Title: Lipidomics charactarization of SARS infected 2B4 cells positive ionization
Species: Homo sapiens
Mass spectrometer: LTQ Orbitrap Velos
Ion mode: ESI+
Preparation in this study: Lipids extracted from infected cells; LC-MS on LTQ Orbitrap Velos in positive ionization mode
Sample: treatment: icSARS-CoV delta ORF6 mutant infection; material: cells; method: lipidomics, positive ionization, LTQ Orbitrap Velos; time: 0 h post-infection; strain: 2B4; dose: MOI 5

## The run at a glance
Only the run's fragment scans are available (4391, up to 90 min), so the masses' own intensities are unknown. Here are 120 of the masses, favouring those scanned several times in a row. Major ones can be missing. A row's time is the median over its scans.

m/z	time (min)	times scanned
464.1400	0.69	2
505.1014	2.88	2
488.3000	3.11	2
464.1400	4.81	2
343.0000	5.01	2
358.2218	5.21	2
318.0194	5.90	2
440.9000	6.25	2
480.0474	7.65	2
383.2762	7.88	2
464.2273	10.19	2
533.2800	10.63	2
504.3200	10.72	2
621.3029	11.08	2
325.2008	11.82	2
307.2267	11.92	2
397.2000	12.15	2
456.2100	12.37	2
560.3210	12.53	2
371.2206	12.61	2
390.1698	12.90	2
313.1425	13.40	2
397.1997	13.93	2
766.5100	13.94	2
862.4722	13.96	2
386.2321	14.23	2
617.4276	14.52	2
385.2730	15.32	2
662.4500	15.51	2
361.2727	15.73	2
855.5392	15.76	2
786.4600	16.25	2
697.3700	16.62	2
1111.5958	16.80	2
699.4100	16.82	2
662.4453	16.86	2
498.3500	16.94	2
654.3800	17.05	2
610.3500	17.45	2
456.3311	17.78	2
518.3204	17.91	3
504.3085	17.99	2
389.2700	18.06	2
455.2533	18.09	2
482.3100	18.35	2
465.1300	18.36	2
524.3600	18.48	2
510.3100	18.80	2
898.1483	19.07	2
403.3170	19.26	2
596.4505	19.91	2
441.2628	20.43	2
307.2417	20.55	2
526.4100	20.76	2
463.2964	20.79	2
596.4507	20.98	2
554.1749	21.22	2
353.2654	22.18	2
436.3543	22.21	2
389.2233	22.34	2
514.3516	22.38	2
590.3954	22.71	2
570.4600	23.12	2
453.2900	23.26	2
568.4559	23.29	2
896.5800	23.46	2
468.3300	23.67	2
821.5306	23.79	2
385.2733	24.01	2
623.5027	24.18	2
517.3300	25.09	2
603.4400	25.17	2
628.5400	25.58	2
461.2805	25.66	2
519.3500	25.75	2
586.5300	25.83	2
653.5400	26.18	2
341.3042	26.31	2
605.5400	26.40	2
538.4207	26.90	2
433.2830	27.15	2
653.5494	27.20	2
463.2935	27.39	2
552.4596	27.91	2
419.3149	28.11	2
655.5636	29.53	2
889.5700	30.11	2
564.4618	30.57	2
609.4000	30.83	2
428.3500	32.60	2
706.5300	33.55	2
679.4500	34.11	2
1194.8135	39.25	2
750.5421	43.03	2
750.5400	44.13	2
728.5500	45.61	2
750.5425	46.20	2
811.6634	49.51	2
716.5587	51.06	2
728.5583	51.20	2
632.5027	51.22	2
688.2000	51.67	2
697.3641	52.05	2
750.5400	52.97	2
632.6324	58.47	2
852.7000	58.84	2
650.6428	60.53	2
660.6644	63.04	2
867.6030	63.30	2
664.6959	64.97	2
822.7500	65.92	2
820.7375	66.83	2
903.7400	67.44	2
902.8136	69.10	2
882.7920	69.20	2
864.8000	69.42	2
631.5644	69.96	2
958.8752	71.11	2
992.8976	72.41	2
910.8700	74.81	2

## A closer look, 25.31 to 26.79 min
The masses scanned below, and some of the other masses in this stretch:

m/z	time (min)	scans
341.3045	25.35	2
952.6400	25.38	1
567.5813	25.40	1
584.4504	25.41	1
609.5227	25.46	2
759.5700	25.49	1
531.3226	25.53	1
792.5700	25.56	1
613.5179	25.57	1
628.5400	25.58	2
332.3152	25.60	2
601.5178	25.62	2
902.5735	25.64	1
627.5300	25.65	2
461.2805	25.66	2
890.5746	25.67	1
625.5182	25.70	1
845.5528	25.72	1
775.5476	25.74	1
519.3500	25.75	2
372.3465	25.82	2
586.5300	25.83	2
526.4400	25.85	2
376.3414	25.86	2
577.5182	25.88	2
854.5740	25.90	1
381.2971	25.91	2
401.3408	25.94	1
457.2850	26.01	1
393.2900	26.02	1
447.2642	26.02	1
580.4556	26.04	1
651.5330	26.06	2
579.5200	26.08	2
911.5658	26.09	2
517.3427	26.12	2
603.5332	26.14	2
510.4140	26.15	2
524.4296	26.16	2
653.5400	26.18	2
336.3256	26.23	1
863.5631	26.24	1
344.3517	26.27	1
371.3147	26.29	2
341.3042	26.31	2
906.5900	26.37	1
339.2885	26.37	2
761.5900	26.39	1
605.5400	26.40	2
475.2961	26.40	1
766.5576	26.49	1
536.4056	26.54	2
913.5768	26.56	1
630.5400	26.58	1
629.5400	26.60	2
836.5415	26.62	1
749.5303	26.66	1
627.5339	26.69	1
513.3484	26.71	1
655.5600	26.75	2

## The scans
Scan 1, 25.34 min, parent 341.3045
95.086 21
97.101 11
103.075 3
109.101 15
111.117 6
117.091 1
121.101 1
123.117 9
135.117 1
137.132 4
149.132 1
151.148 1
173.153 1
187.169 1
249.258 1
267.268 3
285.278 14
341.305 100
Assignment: Composition C21H41O3+; not identified further.
Peaks:
- 95.086: C7H11+
- 97.101: C7H13+
- 103.075: C5H11O2+
- 109.101: C8H13+
- 111.117: C8H15+
- 117.091: C6H13O2+
- 121.101: C9H13+
- 123.117: C9H15+
- 135.117: C10H15+
- 137.132: C10H17+
- 149.132: C11H17+
- 151.148: C11H19+
- 173.153: C10H21O2+
- 187.169: C11H23O2+
- 249.258: C18H33+ (loss of C3H8O3)
- 267.268: C18H35O+ (loss of C3H6O2)
- 285.278: C18H37O2+ (loss of C3H4O)
- 341.305: C21H41O3+ precursor

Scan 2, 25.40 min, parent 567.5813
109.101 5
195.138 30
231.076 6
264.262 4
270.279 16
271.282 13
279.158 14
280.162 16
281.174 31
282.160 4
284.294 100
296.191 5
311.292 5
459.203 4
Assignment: Composition C36H75N2O2+; not identified further.
Peaks:
- 109.101: C8H13+
- 195.138: C12H19O2+
- 270.279: C17H36NO+
- 284.294: C18H38NO+

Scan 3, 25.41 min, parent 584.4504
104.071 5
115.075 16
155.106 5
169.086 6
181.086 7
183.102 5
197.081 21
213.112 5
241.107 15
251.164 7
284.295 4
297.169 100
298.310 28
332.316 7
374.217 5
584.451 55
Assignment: Tentative composition C33H62NO7+.
Peaks:
- 104.071: C4H10NO2+
- 115.075: C6H11O2+
- 155.106: C9H15O2+
- 169.086: C9H13O3+
- 181.086: C10H13O3+
- 183.102: C10H15O3+
- 197.081: C10H13O4+
- 213.112: C11H17O4+
- 241.107: C12H17O5+
- 251.164: C15H23O3+
- 284.295: C18H38NO+
- 297.169: C16H25O5+
- 298.310: C19H40NO+
- 332.316: C19H42NO3+
- 374.217: C18H32NO7+
- 584.451: C33H62NO7+ precursor

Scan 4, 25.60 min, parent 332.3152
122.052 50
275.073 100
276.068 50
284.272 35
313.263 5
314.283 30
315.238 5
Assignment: Tentative composition C19H42NO3+. A better scan would help confirm this. Much of the strong signal is not assigned to this ion.

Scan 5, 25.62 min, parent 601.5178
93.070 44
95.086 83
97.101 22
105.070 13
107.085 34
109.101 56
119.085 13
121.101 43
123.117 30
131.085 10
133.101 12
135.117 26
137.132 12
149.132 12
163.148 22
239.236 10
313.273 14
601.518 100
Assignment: Likely formula C39H70O5 ([M+H-H2O]+, ion C39H69O4+). Likely class: Glycerolipids.
Peaks:
- 93.070: C7H9+
- 95.086: C7H11+
- 97.101: C7H13+
- 105.070: C8H9+
- 107.085: C8H11+
- 109.101: C8H13+
- 119.085: C9H11+
- 121.101: C9H13+
- 123.117: C9H15+
- 131.085: C10H11+
- 133.101: C10H13+
- 135.117: C10H15+
- 137.132: C10H17+
- 149.132: C11H17+
- 163.148: C12H19+
- 239.236: C16H31O+
- 313.273: C19H37O3+
- 601.518: C39H69O4+ precursor

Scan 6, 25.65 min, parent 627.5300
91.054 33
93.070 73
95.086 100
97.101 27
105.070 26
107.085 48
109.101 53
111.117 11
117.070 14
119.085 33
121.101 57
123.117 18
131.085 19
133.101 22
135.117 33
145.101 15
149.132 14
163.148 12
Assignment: Likely formula C41H72O5 ([M+H-H2O]+, ion C41H71O4+).
Peaks:
- 91.054: C7H7+
- 93.070: C7H9+
- 95.086: C7H11+
- 97.101: C7H13+
- 105.070: C8H9+
- 107.085: C8H11+
- 109.101: C8H13+
- 111.117: C8H15+
- 117.070: C9H9+
- 119.085: C9H11+
- 121.101: C9H13+
- 123.117: C9H15+
- 131.085: C10H11+
- 133.101: C10H13+
- 135.117: C10H15+
- 145.101: C11H13+
- 149.132: C11H17+
- 163.148: C12H19+

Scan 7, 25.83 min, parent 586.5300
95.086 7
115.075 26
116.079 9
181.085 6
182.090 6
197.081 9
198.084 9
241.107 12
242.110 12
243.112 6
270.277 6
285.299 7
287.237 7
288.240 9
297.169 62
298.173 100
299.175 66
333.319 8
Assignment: By mass alone: 115.075 C6H11O2+, 95.086 C7H11+.

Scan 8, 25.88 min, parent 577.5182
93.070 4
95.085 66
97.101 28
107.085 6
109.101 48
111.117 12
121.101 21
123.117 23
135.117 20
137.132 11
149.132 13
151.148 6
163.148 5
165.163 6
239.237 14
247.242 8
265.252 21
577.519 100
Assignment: Composition C37H69O4+; not identified further. Likely class: Glycerolipids.
Peaks:
- 93.070: C7H9+
- 95.085: C7H11+
- 97.101: C7H13+
- 107.085: C8H11+
- 109.101: C8H13+
- 111.117: C8H15+
- 121.101: C9H13+
- 123.117: C9H15+
- 135.117: C10H15+
- 137.132: C10H17+
- 149.132: C11H17+
- 151.148: C11H19+
- 163.148: C12H19+
- 165.163: C12H21+
- 239.237: C16H31O+
- 247.242: C18H31+
- 265.252: C18H33O+
- 577.519: C37H69O4+ precursor

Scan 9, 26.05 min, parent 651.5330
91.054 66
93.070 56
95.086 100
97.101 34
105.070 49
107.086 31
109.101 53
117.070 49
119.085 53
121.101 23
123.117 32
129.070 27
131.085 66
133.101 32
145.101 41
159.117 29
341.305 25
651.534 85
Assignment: Composition C43H71O4+; not identified further.
Peaks:
- 91.054: C7H7+
- 93.070: C7H9+
- 95.086: C7H11+
- 97.101: C7H13+
- 105.070: C8H9+
- 107.086: C8H11+
- 109.101: C8H13+
- 117.070: C9H9+
- 119.085: C9H11+
- 121.101: C9H13+
- 123.117: C9H15+
- 129.070: C10H9+
- 131.085: C10H11+
- 133.101: C10H13+
- 145.101: C11H13+
- 159.117: C12H15+
- 341.305: C21H41O3+
- 651.534: C43H71O4+ precursor

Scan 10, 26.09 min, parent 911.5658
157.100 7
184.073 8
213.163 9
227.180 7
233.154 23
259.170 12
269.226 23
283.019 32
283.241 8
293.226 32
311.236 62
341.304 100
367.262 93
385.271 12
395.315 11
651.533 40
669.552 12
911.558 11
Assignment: Likely formula C49H83O13P ([M+H]+, ion C49H84O13P+).
Peaks:
- 157.100: C12H13+
- 213.163: C16H21+
- 227.180: C17H23+
- 233.154: C15H21O2+
- 259.170: C17H23O2+
- 269.226: C20H29+
- 283.241: C21H31+
- 293.226: C22H29+
- 311.236: C22H31O+
- 341.304: C21H41O3+
- 367.262: C25H35O2+
- 385.271: C18H42O6P+
- 395.315: C24H43O4+
- 911.558: C49H84O13P+ precursor

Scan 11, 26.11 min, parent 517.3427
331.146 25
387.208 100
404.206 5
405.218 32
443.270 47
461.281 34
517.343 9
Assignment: Formula candidates: C31H50O4P+, score 0.47. Losses from the precursor: C4H8 to 461.281.

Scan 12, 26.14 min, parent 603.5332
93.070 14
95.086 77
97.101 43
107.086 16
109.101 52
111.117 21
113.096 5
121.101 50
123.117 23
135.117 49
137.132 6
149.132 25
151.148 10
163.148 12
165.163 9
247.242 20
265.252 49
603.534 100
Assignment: Likely formula C39H72O5 ([M+H-H2O]+, ion C39H71O4+).
Peaks:
- 93.070: C7H9+
- 95.086: C7H11+
- 97.101: C7H13+
- 107.086: C8H11+
- 109.101: C8H13+
- 111.117: C8H15+
- 113.096: C7H13O+
- 121.101: C9H13+
- 123.117: C9H15+
- 135.117: C10H15+
- 137.132: C10H17+
- 149.132: C11H17+
- 151.148: C11H19+
- 163.148: C12H19+
- 165.163: C12H21+
- 247.242: C18H31+
- 265.252: C18H33O+
- 603.534: C39H71O4+ precursor

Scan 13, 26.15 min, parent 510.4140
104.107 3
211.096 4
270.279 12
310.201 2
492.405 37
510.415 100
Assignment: Composition C30H56NO5+; not identified further.
Peaks:
- 104.107: C5H14NO+
- 211.096: C11H15O4+
- 270.279: C17H36NO+
- 310.201: C17H28NO4+
- 492.405: C30H54NO4+ (loss of H2O)
- 510.415: C30H56NO5+ precursor

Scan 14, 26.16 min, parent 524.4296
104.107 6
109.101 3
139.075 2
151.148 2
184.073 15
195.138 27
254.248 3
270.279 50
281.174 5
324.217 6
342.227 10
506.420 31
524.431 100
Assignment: Tentative composition C31H58NO5+.
Peaks:
- 104.107: C5H14NO+
- 109.101: C8H13+
- 139.075: C8H11O2+
- 151.148: C11H19+
- 195.138: C12H19O2+
- 254.248: C16H32NO+
- 270.279: C17H36NO+
- 281.174: C16H25O4+
- 324.217: C18H30NO4+
- 342.227: C18H32NO5+
- 506.420: C31H56NO4+ (loss of H2O)
- 524.431: C31H58NO5+ precursor

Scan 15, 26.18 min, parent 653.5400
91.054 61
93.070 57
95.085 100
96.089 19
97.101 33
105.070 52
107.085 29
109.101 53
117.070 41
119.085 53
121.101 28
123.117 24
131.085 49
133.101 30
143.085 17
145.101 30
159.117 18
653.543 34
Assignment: By mass alone: 159.117 C12H15+, 145.101 C11H13+, 143.085 C11H11+, 133.101 C10H13+, 131.085 C10H11+, 123.117 C9H15+, 121.101 C9H13+, 119.085 C9H11+, 117.070 C9H9+, 109.101 C8H13+, 107.085 C8H11+, 105.070 C8H9+, 97.101 C7H13+, 95.085 C7H11+, 93.070 C7H9+, 91.054 C7H7+.

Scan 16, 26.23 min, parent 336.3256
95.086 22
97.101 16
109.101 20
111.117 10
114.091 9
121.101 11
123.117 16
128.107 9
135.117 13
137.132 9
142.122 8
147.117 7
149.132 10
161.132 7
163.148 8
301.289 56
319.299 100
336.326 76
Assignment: Composition C22H42NO+; not identified further.
Peaks:
- 95.086: C7H11+
- 97.101: C7H13+
- 109.101: C8H13+
- 111.117: C8H15+
- 114.091: C6H12NO+
- 121.101: C9H13+
- 123.117: C9H15+
- 128.107: C7H14NO+
- 135.117: C10H15+
- 137.132: C10H17+
- 142.122: C8H16NO+
- 147.117: C11H15+
- 149.132: C11H17+
- 161.132: C12H17+
- 163.148: C12H19+
- 301.289: C22H37+ (loss of H2O + NH3)
- 319.299: C22H39O+ (loss of NH3)
- 336.326: C22H42NO+ precursor

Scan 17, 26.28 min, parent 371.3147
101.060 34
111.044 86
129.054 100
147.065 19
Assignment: Likely Di(2-ethylhexyl) adipate, CCCCC(CC)COC(=O)CCCCC(=O)OCC(CC)CCCC (C22H42O4, [M+H]+).
Chance of each structure for C22H42O4 [M+H]+:
- 76% Di(2-ethylhexyl) adipate, CCCCC(CC)COC(=O)CCCCC(=O)OCC(CC)CCCC
- 7% Dioctyl adipate, CCCCCCCCOC(=O)CCCCC(=O)OCCCCCCCC
- 17% something else
Peaks:
- 101.060: C5H9O2+
- 111.044: C6H7O2+
- 129.054: C6H9O3+
- 147.065: C6H11O4+

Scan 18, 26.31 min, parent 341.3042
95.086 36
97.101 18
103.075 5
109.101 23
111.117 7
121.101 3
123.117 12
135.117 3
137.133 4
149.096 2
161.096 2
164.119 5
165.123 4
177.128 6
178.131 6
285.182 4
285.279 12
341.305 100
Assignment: Likely the lipid MG 18:0 (C21H42O4, [M+H-H2O]+).
Peaks:
- 95.086: C7H11+
- 97.101: C7H13+
- 103.075: C5H11O2+
- 109.101: C8H13+
- 111.117: C8H15+
- 121.101: C9H13+
- 123.117: C9H15+
- 135.117: C10H15+
- 137.133: C10H17+
- 149.096: C10H13O+
- 164.119: C11H16O+•
- 177.128: C12H17O+
- 285.279: C18H37O2+ (loss of C3H4O)
- 341.305: C21H41O3+ precursor

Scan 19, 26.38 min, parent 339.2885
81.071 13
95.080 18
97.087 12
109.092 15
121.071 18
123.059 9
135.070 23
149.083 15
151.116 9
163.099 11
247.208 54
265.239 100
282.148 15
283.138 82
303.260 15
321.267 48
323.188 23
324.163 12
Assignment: Tentative composition C21H39O3+. A better scan would help confirm this. Much of the strong signal is not assigned to this ion.

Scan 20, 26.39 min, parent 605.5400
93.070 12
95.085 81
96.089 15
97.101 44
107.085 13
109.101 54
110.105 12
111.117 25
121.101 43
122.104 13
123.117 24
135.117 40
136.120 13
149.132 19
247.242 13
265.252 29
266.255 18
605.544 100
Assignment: Formula candidates: C41H69N2O+, score 0.14. By mass alone: 149.132 C11H17+, 135.117 C10H15+, 123.117 C9H15+, 121.101 C9H13+, 111.117 C8H15+, 109.101 C8H13+, 107.085 C8H11+, 97.101 C7H13+, 95.085 C7H11+, 93.070 C7H9+.

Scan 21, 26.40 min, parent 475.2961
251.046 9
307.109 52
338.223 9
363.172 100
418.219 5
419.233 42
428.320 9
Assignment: Likely formula C28H43O4P ([M+H]+, ion C28H44O4P+).
Chance of each structure for C28H43O4P [M+H]+:
- 35% bis(2,4-ditert-butylphenyl) hydrogen phosphate, CC(C)(C)c1ccc(OP(=O)(O)Oc2ccc(C(C)(C)C)cc2C(C)(C)C)c(C(C)(C)C)c1
- 65% something else
Peaks:
- 251.046: C12H12O4P+
- 307.109: C16H20O4P+
- 363.172: C20H28O4P+
- 419.233: C24H36O4P+ (loss of C4H8)

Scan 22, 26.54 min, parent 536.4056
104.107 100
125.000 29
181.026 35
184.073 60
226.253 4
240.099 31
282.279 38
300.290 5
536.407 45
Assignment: Likely formula C28H58NO6P ([M+H]+, ion C28H59NO6P+).
Peaks:
- 104.107: C5H14NO+
- 125.000: C2H6O4P+
- 181.026: C5H10O5P+
- 184.073: C5H15NO4P+
- 226.253: C15H32N+
- 240.099: C8H19NO5P+
- 282.279: C18H36NO+
- 300.290: C18H38NO2+
- 536.407: C28H59NO6P+ precursor

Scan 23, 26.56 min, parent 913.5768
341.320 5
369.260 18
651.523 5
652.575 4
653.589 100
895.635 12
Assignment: Likely formula C49H85O13P ([M+H]+, ion C49H86O13P+). Likely class: Glycerophospholipids. A better scan would help confirm this.
Peaks:
- 341.320: C25H41+
- 653.589: C44H77O3+

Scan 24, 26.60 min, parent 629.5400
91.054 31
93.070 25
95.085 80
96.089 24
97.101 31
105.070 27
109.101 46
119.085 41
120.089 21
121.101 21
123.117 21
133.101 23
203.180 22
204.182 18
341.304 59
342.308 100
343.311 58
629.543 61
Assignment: Tentative composition C41H71O4+. What was isolated is the M+2 isotope of that ion.

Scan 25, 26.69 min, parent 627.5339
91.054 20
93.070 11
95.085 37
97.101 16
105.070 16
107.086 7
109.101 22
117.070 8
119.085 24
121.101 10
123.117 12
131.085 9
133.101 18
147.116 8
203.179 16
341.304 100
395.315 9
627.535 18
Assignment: Likely formula C41H72O5 ([M+H-H2O]+, ion C41H71O4+).
Peaks:
- 91.054: C7H7+
- 93.070: C7H9+
- 95.085: C7H11+
- 97.101: C7H13+
- 105.070: C8H9+
- 107.086: C8H11+
- 109.101: C8H13+
- 117.070: C9H9+
- 119.085: C9H11+
- 121.101: C9H13+
- 123.117: C9H15+
- 131.085: C10H11+
- 133.101: C10H13+
- 147.116: C11H15+
- 203.179: C15H23+
- 341.304: C21H41O3+
- 395.315: C24H43O4+
- 627.535: C41H71O4+ precursor

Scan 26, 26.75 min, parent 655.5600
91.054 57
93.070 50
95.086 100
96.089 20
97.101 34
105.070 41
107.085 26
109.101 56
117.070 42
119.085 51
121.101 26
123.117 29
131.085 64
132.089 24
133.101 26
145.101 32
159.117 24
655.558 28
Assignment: Formula candidates: C38H75N2O6+, score 0.39. By mass alone: 159.117 C12H15+, 145.101 C11H13+, 133.101 C10H13+, 131.085 C10H11+, 123.117 C9H15+, 121.101 C9H13+, 119.085 C9H11+, 117.070 C9H9+, 109.101 C8H13+, 107.085 C8H11+, 105.070 C8H9+, 97.101 C7H13+, 95.086 C7H11+, 93.070 C7H9+, 91.054 C7H7+.

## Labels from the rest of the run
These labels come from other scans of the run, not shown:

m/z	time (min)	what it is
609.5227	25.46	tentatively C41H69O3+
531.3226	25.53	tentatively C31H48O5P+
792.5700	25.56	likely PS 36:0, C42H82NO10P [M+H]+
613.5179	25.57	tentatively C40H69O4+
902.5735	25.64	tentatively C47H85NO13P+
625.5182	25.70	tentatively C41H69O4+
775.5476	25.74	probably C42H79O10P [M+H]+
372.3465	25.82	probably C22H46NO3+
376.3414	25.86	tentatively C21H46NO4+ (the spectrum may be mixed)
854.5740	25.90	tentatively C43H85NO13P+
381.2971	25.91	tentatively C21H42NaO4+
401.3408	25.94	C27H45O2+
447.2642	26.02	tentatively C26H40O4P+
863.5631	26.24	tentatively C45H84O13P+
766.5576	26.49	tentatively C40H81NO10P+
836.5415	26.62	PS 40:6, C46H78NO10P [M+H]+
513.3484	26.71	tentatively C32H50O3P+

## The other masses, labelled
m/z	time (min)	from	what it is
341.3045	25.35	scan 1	C21H41O3+
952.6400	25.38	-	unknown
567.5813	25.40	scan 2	C36H75N2O2+
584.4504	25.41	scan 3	tentatively C33H62NO7+
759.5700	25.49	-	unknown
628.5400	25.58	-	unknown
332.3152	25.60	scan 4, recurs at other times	tentatively C19H42NO3+ (the spectrum may be mixed) (perhaps background, or a peak's tail)
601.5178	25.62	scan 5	probably C39H70O5 [M+H-H2O]+
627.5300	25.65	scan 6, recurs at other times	probably C41H72O5 [M+H-H2O]+ (perhaps background, or a peak's tail)
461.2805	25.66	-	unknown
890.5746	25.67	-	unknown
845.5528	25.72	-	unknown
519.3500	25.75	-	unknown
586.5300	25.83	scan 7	unknown
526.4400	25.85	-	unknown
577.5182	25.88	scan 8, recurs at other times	C37H69O4+ (perhaps background, or a peak's tail)
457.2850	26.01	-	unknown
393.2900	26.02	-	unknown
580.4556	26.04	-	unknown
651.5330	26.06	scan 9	C43H71O4+
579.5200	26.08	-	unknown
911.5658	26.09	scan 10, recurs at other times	probably C49H83O13P [M+H]+ (perhaps background, or a peak's tail)
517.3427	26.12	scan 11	unknown
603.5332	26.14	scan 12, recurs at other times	probably C39H72O5 [M+H-H2O]+ (perhaps background, or a peak's tail)
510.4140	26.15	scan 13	C30H56NO5+
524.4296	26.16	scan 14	tentatively C31H58NO5+
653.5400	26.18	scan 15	unknown
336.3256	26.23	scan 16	C22H42NO+
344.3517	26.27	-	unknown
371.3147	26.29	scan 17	likely Di(2-ethylhexyl) adipate, C22H42O4 [M+H]+, usually a lab contaminant
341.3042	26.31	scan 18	likely MG 18:0, C21H42O4 [M+H-H2O]+
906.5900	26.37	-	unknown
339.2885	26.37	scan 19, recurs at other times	tentatively C21H39O3+ (the spectrum may be mixed) (perhaps background, or a peak's tail)
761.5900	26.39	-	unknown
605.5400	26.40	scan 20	unknown
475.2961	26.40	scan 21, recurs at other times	probably C28H43O4P [M+H]+ (perhaps background, or a peak's tail)
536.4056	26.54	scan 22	probably C28H58NO6P [M+H]+
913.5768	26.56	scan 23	probably C49H85O13P [M+H]+
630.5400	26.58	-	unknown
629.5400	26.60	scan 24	perhaps an isotope peak of C41H71O4+
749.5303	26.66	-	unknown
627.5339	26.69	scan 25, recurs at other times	probably C41H72O5 [M+H-H2O]+ (perhaps background, or a peak's tail)
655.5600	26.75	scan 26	unknown